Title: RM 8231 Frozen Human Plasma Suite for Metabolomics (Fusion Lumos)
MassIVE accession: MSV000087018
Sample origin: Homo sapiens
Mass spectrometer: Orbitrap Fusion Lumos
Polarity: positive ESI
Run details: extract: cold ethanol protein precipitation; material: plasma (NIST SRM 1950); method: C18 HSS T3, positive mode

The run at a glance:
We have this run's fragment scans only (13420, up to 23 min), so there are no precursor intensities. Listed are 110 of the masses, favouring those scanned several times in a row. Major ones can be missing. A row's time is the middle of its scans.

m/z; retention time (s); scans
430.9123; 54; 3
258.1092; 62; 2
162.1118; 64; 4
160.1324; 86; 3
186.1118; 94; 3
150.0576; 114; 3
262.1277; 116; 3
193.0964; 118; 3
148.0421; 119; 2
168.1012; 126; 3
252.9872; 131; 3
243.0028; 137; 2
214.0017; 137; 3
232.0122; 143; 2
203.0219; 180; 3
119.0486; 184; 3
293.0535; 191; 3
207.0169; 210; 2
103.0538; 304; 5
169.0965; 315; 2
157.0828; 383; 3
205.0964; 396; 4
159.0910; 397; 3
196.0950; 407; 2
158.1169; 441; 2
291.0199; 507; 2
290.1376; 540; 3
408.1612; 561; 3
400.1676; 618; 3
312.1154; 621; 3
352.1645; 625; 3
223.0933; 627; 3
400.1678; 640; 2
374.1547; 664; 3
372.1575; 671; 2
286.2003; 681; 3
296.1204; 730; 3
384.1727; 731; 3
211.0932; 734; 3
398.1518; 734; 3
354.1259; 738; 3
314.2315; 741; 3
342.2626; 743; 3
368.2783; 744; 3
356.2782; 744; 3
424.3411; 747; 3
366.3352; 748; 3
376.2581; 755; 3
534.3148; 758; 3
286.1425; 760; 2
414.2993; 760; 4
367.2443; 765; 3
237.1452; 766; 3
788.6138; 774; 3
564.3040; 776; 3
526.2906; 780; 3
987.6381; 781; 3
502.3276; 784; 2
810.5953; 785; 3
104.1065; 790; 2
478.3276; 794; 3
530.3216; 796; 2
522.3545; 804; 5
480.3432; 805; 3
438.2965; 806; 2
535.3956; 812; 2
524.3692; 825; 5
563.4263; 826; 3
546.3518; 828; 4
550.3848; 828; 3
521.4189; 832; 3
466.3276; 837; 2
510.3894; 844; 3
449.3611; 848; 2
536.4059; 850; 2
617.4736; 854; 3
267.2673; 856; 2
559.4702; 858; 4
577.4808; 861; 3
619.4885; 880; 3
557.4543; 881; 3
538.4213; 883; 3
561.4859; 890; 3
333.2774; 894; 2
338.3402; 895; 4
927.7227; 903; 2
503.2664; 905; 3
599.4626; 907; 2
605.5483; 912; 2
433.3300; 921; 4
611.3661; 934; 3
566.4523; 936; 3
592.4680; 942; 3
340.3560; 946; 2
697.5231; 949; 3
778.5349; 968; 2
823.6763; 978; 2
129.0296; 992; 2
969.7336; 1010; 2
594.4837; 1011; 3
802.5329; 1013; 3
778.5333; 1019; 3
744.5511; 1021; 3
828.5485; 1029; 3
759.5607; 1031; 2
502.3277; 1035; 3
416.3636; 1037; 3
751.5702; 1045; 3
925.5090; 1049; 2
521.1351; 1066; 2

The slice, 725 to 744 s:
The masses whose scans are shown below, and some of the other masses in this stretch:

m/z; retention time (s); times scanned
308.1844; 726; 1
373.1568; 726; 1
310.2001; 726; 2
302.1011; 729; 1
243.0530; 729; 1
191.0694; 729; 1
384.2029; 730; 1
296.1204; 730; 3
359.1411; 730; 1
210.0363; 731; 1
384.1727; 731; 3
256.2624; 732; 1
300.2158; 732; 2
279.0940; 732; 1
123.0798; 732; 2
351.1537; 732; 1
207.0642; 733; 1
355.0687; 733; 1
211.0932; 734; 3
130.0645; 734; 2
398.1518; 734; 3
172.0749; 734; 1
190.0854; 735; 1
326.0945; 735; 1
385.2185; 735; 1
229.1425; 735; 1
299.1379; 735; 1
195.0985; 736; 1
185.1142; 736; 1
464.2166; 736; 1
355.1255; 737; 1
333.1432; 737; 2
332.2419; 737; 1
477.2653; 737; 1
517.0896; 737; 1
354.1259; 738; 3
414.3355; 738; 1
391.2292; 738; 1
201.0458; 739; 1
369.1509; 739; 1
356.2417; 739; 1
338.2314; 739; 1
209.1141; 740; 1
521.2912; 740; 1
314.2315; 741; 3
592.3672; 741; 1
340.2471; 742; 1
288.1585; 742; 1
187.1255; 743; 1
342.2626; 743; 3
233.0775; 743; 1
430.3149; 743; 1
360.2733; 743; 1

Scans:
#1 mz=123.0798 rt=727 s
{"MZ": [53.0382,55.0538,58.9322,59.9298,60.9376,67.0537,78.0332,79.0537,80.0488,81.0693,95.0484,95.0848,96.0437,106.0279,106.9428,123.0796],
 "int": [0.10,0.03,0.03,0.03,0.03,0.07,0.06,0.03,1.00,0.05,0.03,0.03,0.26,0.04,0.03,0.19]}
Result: Ion formula probably C8H11O+. A better scan would help confirm this.

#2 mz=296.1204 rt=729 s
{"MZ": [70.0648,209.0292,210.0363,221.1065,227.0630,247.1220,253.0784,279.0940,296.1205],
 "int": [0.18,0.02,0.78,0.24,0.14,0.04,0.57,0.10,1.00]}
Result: [M+H]+ of C17H17N3S; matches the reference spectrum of c1ccc2c(c1)C(N1CCNCC1)=Nc1ccccc1S2.
Peak formulas, by exact mass:
70.0648 C4H8N+
210.0363 C13H8NS+ (*C1=Nc2ccccc2Sc2ccccc21)
221.1065 C15H13N2+ (C2H5NS lost)
227.0630 C13H11N2S+ (C4H7N lost)
247.1220 C17H15N2+ (H3NS lost)
253.0784 C15H13N2S+ (C2H5N lost)
279.0940 C17H15N2S+ (NH3 lost)
296.1205 precursor

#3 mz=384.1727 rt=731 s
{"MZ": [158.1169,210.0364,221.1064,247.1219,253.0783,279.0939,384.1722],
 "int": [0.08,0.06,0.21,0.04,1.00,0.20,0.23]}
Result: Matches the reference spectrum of Quetiapine. Formula C21H25N3O2S, ion [M+H]+, structure OCCOCCN1CCN(C2=Nc3ccccc3Sc3ccccc32)CC1.
Peak formulas, by exact mass:
158.1169 C8H16NO2+
210.0364 C13H8NS+ (*C1=Nc2ccccc2Sc2ccccc21)
221.1064 C15H13N2+
247.1219 C17H15N2+
253.0783 C15H13N2S+
279.0939 C17H15N2S+
384.1722 precursor

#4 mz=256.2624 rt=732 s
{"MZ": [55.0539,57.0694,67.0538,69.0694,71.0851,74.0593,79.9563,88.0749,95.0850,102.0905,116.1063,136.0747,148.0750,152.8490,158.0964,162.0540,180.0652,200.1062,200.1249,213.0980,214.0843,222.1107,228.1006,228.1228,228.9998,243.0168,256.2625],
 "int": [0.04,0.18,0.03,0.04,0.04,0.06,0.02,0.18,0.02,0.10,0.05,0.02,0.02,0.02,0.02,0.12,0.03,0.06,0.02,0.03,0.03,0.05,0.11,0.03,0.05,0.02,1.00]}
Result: [M+H]+ of C16H33NO; probably Palmitamide, CCCCCCCCCCCCCCCC(N)=O or a near isomer. A better scan would help confirm this. Confidence 0.74.
Peak formulas, by exact mass:
55.0539 C4H7+
57.0694 C4H9+
67.0538 C5H7+
69.0694 C5H9+
71.0851 C5H11+
74.0593 C3H8NO+
88.0749 C4H10NO+
95.0850 C7H11+
102.0905 C5H12NO+
116.1063 C6H14NO+
256.2625 precursor
Structure candidates for C16H33NO [M+H]+, most likely first:
Palmitamide, CCCCCCCCCCCCCCCC(N)=O, p=0.24
not listed, p=0.76

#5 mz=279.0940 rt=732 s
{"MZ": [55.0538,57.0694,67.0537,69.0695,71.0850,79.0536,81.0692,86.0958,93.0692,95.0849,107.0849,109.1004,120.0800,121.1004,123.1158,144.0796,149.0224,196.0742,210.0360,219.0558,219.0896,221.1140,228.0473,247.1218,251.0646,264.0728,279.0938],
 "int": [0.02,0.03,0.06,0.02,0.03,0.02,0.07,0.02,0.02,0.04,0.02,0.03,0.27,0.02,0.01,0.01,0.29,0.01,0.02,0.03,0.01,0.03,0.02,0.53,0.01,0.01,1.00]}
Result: Comes out with scan 2, and the two masses fit one molecule, C17H17N3S, as [M+H]+ there and [M+H-NH3]+ here. That would make the ion C17H15N2S+.
Peak formulas, by exact mass:
55.0538 C4H7+
67.0537 C5H7+
79.0536 C6H7+
81.0692 C6H9+
93.0692 C7H9+
120.0800 C8H10N+
210.0360 C13H8NS+ (C4H7N lost)
247.1218 C17H15N2+ (S lost)
279.0938 precursor

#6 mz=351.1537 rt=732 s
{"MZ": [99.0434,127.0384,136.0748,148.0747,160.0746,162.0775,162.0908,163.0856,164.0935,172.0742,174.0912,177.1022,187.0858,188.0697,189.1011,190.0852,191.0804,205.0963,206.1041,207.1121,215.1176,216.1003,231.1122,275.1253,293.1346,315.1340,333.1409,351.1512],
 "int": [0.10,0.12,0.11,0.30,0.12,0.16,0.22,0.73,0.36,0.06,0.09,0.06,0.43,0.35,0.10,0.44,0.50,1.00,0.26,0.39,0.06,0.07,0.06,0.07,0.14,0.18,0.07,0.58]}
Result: Ion formula probably C17H23N2O6+. Another ion of the same compound would help confirm this. Confidence 0.89.
Peak formulas, by exact mass:
99.0434 C5H7O2+
127.0384 C6H7O3+
136.0748 C8H10NO+
148.0747 C9H10NO+
160.0746 C10H10NO+
162.0775 C9H10N2O+•
162.0908 C10H12NO+
163.0856 C9H11N2O+
164.0935 C9H12N2O+•
172.0742 C11H10NO+
187.0858 C11H11N2O+
188.0697 C11H10NO2+
189.1011 C11H13N2O+
190.0852 C11H12NO2+
191.0804 C10H11N2O2+
205.0963 C11H13N2O2+
206.1041 C11H14N2O2+•
207.1121 C11H15N2O2+
216.1003 C13H14NO2+
231.1122 C13H15N2O2+
275.1253 C16H19O4+ (CH4N2O2 lost)
351.1512 precursor

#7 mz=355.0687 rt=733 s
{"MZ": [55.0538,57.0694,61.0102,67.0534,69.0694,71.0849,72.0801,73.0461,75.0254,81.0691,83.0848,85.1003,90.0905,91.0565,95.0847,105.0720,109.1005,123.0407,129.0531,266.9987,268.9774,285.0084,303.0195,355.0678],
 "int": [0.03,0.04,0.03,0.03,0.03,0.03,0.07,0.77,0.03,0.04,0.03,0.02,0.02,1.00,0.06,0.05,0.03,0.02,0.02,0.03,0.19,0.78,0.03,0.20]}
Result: Likely siloxane background ion. Confidence 0.95.

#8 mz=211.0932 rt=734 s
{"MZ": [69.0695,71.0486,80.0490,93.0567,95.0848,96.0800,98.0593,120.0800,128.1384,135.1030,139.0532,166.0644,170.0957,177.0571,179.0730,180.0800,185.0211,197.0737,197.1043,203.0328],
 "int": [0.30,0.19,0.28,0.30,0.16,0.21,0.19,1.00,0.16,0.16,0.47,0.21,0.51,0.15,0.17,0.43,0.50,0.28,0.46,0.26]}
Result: Low-mass fragments fit 120.0800 C8H10N+, 95.0848 C7H11+, 80.0490 C5H6N+, 71.0486 C4H7O+, 69.0695 C5H9+.

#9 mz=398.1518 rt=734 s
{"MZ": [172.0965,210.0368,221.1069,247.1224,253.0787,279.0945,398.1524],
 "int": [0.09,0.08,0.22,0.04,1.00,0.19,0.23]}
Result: Composition C21H24N3O3S+; not identified further.

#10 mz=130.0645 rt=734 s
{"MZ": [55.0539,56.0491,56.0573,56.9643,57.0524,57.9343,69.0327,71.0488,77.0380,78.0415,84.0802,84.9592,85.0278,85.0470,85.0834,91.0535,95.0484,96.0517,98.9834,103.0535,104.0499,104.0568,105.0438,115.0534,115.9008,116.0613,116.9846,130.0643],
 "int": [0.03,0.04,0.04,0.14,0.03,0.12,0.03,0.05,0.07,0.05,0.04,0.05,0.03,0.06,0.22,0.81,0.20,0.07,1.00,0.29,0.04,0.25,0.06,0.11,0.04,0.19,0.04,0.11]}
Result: Composition C9H8N+; not identified further. A better scan would help confirm this. Much of the strong signal is not assigned to this ion.

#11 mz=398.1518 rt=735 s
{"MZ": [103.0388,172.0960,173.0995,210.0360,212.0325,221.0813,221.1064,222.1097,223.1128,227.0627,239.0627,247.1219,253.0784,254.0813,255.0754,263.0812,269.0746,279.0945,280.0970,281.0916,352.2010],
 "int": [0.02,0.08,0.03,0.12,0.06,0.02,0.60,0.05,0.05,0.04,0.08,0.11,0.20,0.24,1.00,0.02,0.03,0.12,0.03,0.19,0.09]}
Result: Tentatively O=C(O)COCCN1CCN(C2=Nc3ccccc3Sc3ccccc32)CC1 (C21H23N3O3S, [M+H]+). Confidence 0.64.
Peak formulas, by exact mass:
172.0960 C8H14NO3+
210.0360 C13H8NS+
221.1064 C15H13N2+
239.0627 C14H11N2S+
247.1219 C17H15N2+
253.0784 C15H13N2S+
254.0813 C18H10N2+•
255.0754 C14H11N2O3+
Structure candidates for C21H23N3O3S [M+H]+, most likely first:
O=C(O)COCCN1CCN(C2=Nc3ccccc3Sc3ccccc32)CC1, p=0.64
not listed, p=0.36

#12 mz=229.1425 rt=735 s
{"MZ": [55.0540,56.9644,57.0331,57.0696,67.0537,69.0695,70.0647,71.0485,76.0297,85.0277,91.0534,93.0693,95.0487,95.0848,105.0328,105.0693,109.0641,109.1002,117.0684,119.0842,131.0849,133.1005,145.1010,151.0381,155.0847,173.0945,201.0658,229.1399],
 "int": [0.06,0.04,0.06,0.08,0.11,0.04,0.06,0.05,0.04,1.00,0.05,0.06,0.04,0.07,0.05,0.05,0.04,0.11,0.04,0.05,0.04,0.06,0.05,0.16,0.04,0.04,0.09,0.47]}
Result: Composition C12H21O4+; not identified further. Confidence 0.93.
Peak formulas, by exact mass:
55.0540 C4H7+
57.0331 C3H5O+
57.0696 C4H9+
67.0537 C5H7+
71.0485 C4H7O+
85.0277 C4H5O2+
91.0534 C7H7+
93.0693 C7H9+
95.0487 C6H7O+
95.0848 C7H11+
105.0328 C7H5O+
105.0693 C8H9+
109.1002 C8H13+
117.0684 C9H9+
119.0842 C9H11+
131.0849 C10H11+
133.1005 C10H13+
145.1010 C11H13+
229.1399 precursor

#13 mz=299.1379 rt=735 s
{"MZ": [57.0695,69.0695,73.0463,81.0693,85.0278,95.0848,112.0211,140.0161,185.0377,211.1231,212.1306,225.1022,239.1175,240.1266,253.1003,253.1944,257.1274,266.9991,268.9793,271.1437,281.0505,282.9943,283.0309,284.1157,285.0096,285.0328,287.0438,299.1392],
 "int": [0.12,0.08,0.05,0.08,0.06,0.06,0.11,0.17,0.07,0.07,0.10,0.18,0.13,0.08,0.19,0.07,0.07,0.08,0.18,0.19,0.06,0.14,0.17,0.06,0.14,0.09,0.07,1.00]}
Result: Mass differences fit C2H2O to 257.1274. Low-mass fragments fit 95.0848 C7H11+, 85.0278 C4H5O2+, 81.0693 C6H9+, 69.0695 C5H9+, 57.0695 C4H9+.

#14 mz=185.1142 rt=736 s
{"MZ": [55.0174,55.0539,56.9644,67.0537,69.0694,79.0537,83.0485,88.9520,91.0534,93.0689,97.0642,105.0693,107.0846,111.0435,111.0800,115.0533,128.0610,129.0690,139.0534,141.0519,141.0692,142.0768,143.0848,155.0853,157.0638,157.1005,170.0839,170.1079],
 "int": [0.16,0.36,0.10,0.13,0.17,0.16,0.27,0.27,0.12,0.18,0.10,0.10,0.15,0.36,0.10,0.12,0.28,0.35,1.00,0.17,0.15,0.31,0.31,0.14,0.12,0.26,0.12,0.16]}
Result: Low-mass fragments fit 111.0800 C7H11O+, 111.0435 C6H7O2+.

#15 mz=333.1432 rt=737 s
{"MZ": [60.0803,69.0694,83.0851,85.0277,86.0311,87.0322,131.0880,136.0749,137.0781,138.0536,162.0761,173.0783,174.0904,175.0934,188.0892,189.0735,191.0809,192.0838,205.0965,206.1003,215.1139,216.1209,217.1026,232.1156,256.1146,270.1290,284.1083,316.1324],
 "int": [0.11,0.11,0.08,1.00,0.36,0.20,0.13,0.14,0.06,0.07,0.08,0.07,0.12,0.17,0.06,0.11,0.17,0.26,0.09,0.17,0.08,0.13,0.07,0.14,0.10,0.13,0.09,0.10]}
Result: Likely formula C17H20N2O5 ([M+H]+, ion C17H21N2O5+). A better scan would help confirm this. Confidence 0.81.
Peak formulas, by exact mass:
60.0803 C3H10N+
69.0694 C5H9+
83.0851 C6H11+
85.0277 C4H5O2+
136.0749 C8H10NO+
138.0536 C7H8NO2+
174.0904 C11H12NO+
189.0735 C8H13O5+
191.0809 C10H11N2O2+
205.0965 C11H13N2O2+
206.1003 C8H16NO5+

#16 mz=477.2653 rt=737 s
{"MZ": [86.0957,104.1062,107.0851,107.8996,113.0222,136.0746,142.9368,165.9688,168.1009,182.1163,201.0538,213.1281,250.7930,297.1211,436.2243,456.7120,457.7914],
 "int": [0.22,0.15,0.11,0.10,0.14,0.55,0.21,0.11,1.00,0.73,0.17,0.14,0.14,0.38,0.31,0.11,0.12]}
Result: Low-mass fragments fit 168.1009 C9H14NO2+, 136.0746 C8H10NO+, 113.0222 C5H5O3+, 107.0851 C8H11+, 104.1062 C5H14NO+, 86.0957 C5H12N+.

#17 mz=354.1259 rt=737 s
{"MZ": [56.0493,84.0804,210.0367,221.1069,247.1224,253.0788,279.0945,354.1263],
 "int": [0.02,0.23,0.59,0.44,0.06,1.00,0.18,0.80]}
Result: Likely formula C19H19N3O2S ([M+H]+, ion C19H20N3O2S+).

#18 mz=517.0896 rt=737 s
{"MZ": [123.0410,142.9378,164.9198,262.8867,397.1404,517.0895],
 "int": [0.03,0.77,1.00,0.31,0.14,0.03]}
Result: Likely inorganic or metal-containing ion. Confidence 0.65.

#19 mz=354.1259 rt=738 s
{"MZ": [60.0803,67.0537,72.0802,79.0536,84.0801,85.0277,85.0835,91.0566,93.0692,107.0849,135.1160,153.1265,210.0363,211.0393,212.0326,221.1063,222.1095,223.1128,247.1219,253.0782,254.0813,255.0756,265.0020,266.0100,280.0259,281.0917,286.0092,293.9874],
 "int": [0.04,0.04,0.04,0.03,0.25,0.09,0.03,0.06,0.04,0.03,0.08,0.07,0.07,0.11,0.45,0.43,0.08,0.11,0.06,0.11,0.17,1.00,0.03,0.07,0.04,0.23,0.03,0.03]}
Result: Composition C19H20N3O2S+; not identified further. A better scan would help confirm this. Much of the strong signal is not assigned to this ion.

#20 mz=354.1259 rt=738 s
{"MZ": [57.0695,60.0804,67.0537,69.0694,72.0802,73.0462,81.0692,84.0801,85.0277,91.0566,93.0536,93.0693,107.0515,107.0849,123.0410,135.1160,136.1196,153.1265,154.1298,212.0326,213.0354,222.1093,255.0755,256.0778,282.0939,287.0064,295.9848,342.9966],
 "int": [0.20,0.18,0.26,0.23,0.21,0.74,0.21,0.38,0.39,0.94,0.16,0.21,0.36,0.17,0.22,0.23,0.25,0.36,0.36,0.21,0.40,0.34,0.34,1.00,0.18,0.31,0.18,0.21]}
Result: Likely formula C19H19N3O2S ([M+H]+, ion C19H20N3O2S+). A better scan would help confirm this. Confidence 0.92.
Peak formulas, by exact mass:
57.0695 C4H9+
60.0804 C3H10N+
67.0537 C5H7+
69.0694 C5H9+
72.0802 C4H10N+
81.0692 C6H9+
84.0801 C5H10N+
85.0277 C4H5O2+
91.0566 C4H11S+
93.0693 C7H9+
107.0515 C4H11OS+
107.0849 C8H11+
123.0410 C5H5N3O+•
135.1160 C10H15+
213.0354 C13H9OS+
256.0778 C15H14NOS+ (C4H6N2O lost)
Structure candidates for C19H19N3O2S [M+H]+, most likely first:
O=C(O)CN1CCN(C2=Nc3ccccc3Sc3ccccc32)CC1 (in silico), p=0.18
not listed, p=0.82

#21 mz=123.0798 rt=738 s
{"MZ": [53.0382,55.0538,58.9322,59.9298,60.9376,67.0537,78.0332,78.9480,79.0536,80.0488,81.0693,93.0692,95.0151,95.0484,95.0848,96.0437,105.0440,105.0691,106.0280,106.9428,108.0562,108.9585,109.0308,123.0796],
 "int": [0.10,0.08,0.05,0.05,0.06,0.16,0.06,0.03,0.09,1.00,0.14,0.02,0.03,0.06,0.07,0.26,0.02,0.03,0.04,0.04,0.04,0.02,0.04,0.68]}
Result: Composition C8H11O+; not identified further. A better scan would help confirm this.

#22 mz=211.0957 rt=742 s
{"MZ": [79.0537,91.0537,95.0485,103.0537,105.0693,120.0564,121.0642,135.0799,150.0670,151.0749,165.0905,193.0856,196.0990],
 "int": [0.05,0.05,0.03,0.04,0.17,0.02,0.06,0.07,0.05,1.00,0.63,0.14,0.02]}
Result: Likely formula C11H14O4 ([M+H]+, ion C11H15O4+). Confidence 0.97.
Peak formulas, by exact mass:
79.0537 C6H7+
91.0537 C7H7+
105.0693 C8H9+
121.0642 C8H9O+ (C3H6O3 lost)
135.0799 C9H11O+ (C2H4O3 lost)
151.0749 C9H11O2+ (C2H4O2 lost)
165.0905 C10H13O2+ (CH2O2 lost)
193.0856 C11H13O3+ (H2O lost)
Structure candidates for C11H14O4 [M+H]+, most likely first:
3-(3,5-dimethoxyphenyl)propanoic acid, COc1cc(CCC(=O)O)cc(OC)c1, p=0.38
not listed, p=0.62

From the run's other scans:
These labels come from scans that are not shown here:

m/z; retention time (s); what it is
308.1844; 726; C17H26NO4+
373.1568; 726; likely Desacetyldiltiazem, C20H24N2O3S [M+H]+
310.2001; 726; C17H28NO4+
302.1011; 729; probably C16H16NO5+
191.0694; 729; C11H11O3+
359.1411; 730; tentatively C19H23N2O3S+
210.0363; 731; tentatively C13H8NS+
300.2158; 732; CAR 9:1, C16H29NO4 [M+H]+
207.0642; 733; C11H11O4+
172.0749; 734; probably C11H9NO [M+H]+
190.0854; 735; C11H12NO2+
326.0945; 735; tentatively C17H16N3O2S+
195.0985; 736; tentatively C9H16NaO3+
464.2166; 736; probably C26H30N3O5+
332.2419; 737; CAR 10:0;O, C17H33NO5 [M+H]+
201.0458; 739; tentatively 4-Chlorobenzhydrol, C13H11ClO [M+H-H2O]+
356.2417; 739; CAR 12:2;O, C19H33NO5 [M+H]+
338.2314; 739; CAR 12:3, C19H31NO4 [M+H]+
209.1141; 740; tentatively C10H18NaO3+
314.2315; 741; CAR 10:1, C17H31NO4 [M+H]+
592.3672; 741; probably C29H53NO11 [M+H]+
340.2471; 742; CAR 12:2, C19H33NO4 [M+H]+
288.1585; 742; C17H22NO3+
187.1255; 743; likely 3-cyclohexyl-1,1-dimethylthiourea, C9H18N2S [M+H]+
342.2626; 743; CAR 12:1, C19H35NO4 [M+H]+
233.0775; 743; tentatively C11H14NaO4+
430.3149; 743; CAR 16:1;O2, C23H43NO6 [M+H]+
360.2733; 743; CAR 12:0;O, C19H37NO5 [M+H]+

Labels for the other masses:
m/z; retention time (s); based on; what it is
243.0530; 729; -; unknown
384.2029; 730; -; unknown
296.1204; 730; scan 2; putatively c1ccc2c(c1)N=C(N1CCNCC1)c1ccccc1S2, C17H17N3S [M+H]+
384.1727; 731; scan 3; putatively Quetiapine, C21H25N3O2S [M+H]+
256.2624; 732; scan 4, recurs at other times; likely Palmitamide or an isomer, C16H33NO [M+H]+, usually a lab contaminant (perhaps background, or a peak's tail)
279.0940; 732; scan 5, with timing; probably [M+H-NH3]+ of the molecule that gives 296.1204 (putatively c1ccc2c(c1)N=C(N1CCNCC1)c1ccccc1S2)
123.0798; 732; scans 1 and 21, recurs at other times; tentatively C8H11O+ (perhaps background, or a peak's tail)
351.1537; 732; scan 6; tentatively C17H23N2O6+
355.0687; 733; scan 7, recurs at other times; probably a siloxane background ion (perhaps background, or a peak's tail)
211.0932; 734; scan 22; probably C11H14O4 [M+H]+
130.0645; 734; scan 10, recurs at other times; probably C9H8N+ (the spectrum may be mixed) (perhaps background, or a peak's tail)
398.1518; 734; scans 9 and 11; tentatively O=C(O)COCCN1CCN(C2=Nc3ccccc3Sc3ccccc32)CC1, C21H23N3O3S [M+H]+
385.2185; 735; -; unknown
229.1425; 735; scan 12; C12H21O4+
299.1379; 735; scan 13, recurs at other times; unknown (perhaps background, or a peak's tail)
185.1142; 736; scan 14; unknown
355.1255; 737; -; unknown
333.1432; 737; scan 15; probably C17H20N2O5 [M+H]+
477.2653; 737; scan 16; unknown
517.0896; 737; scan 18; probably an inorganic or metal-containing ion
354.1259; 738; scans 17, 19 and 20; probably C19H19N3O2S [M+H]+
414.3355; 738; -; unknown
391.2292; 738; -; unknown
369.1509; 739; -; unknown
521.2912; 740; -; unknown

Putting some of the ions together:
- At 730 s, 2 masses probably come from one molecule, putatively c1ccc2c(c1)N=C(N1CCNCC1)c1ccccc1S2 (C17H17N3S): 296.1204 [M+H]+ and 279.0940 [M+H-NH3]+.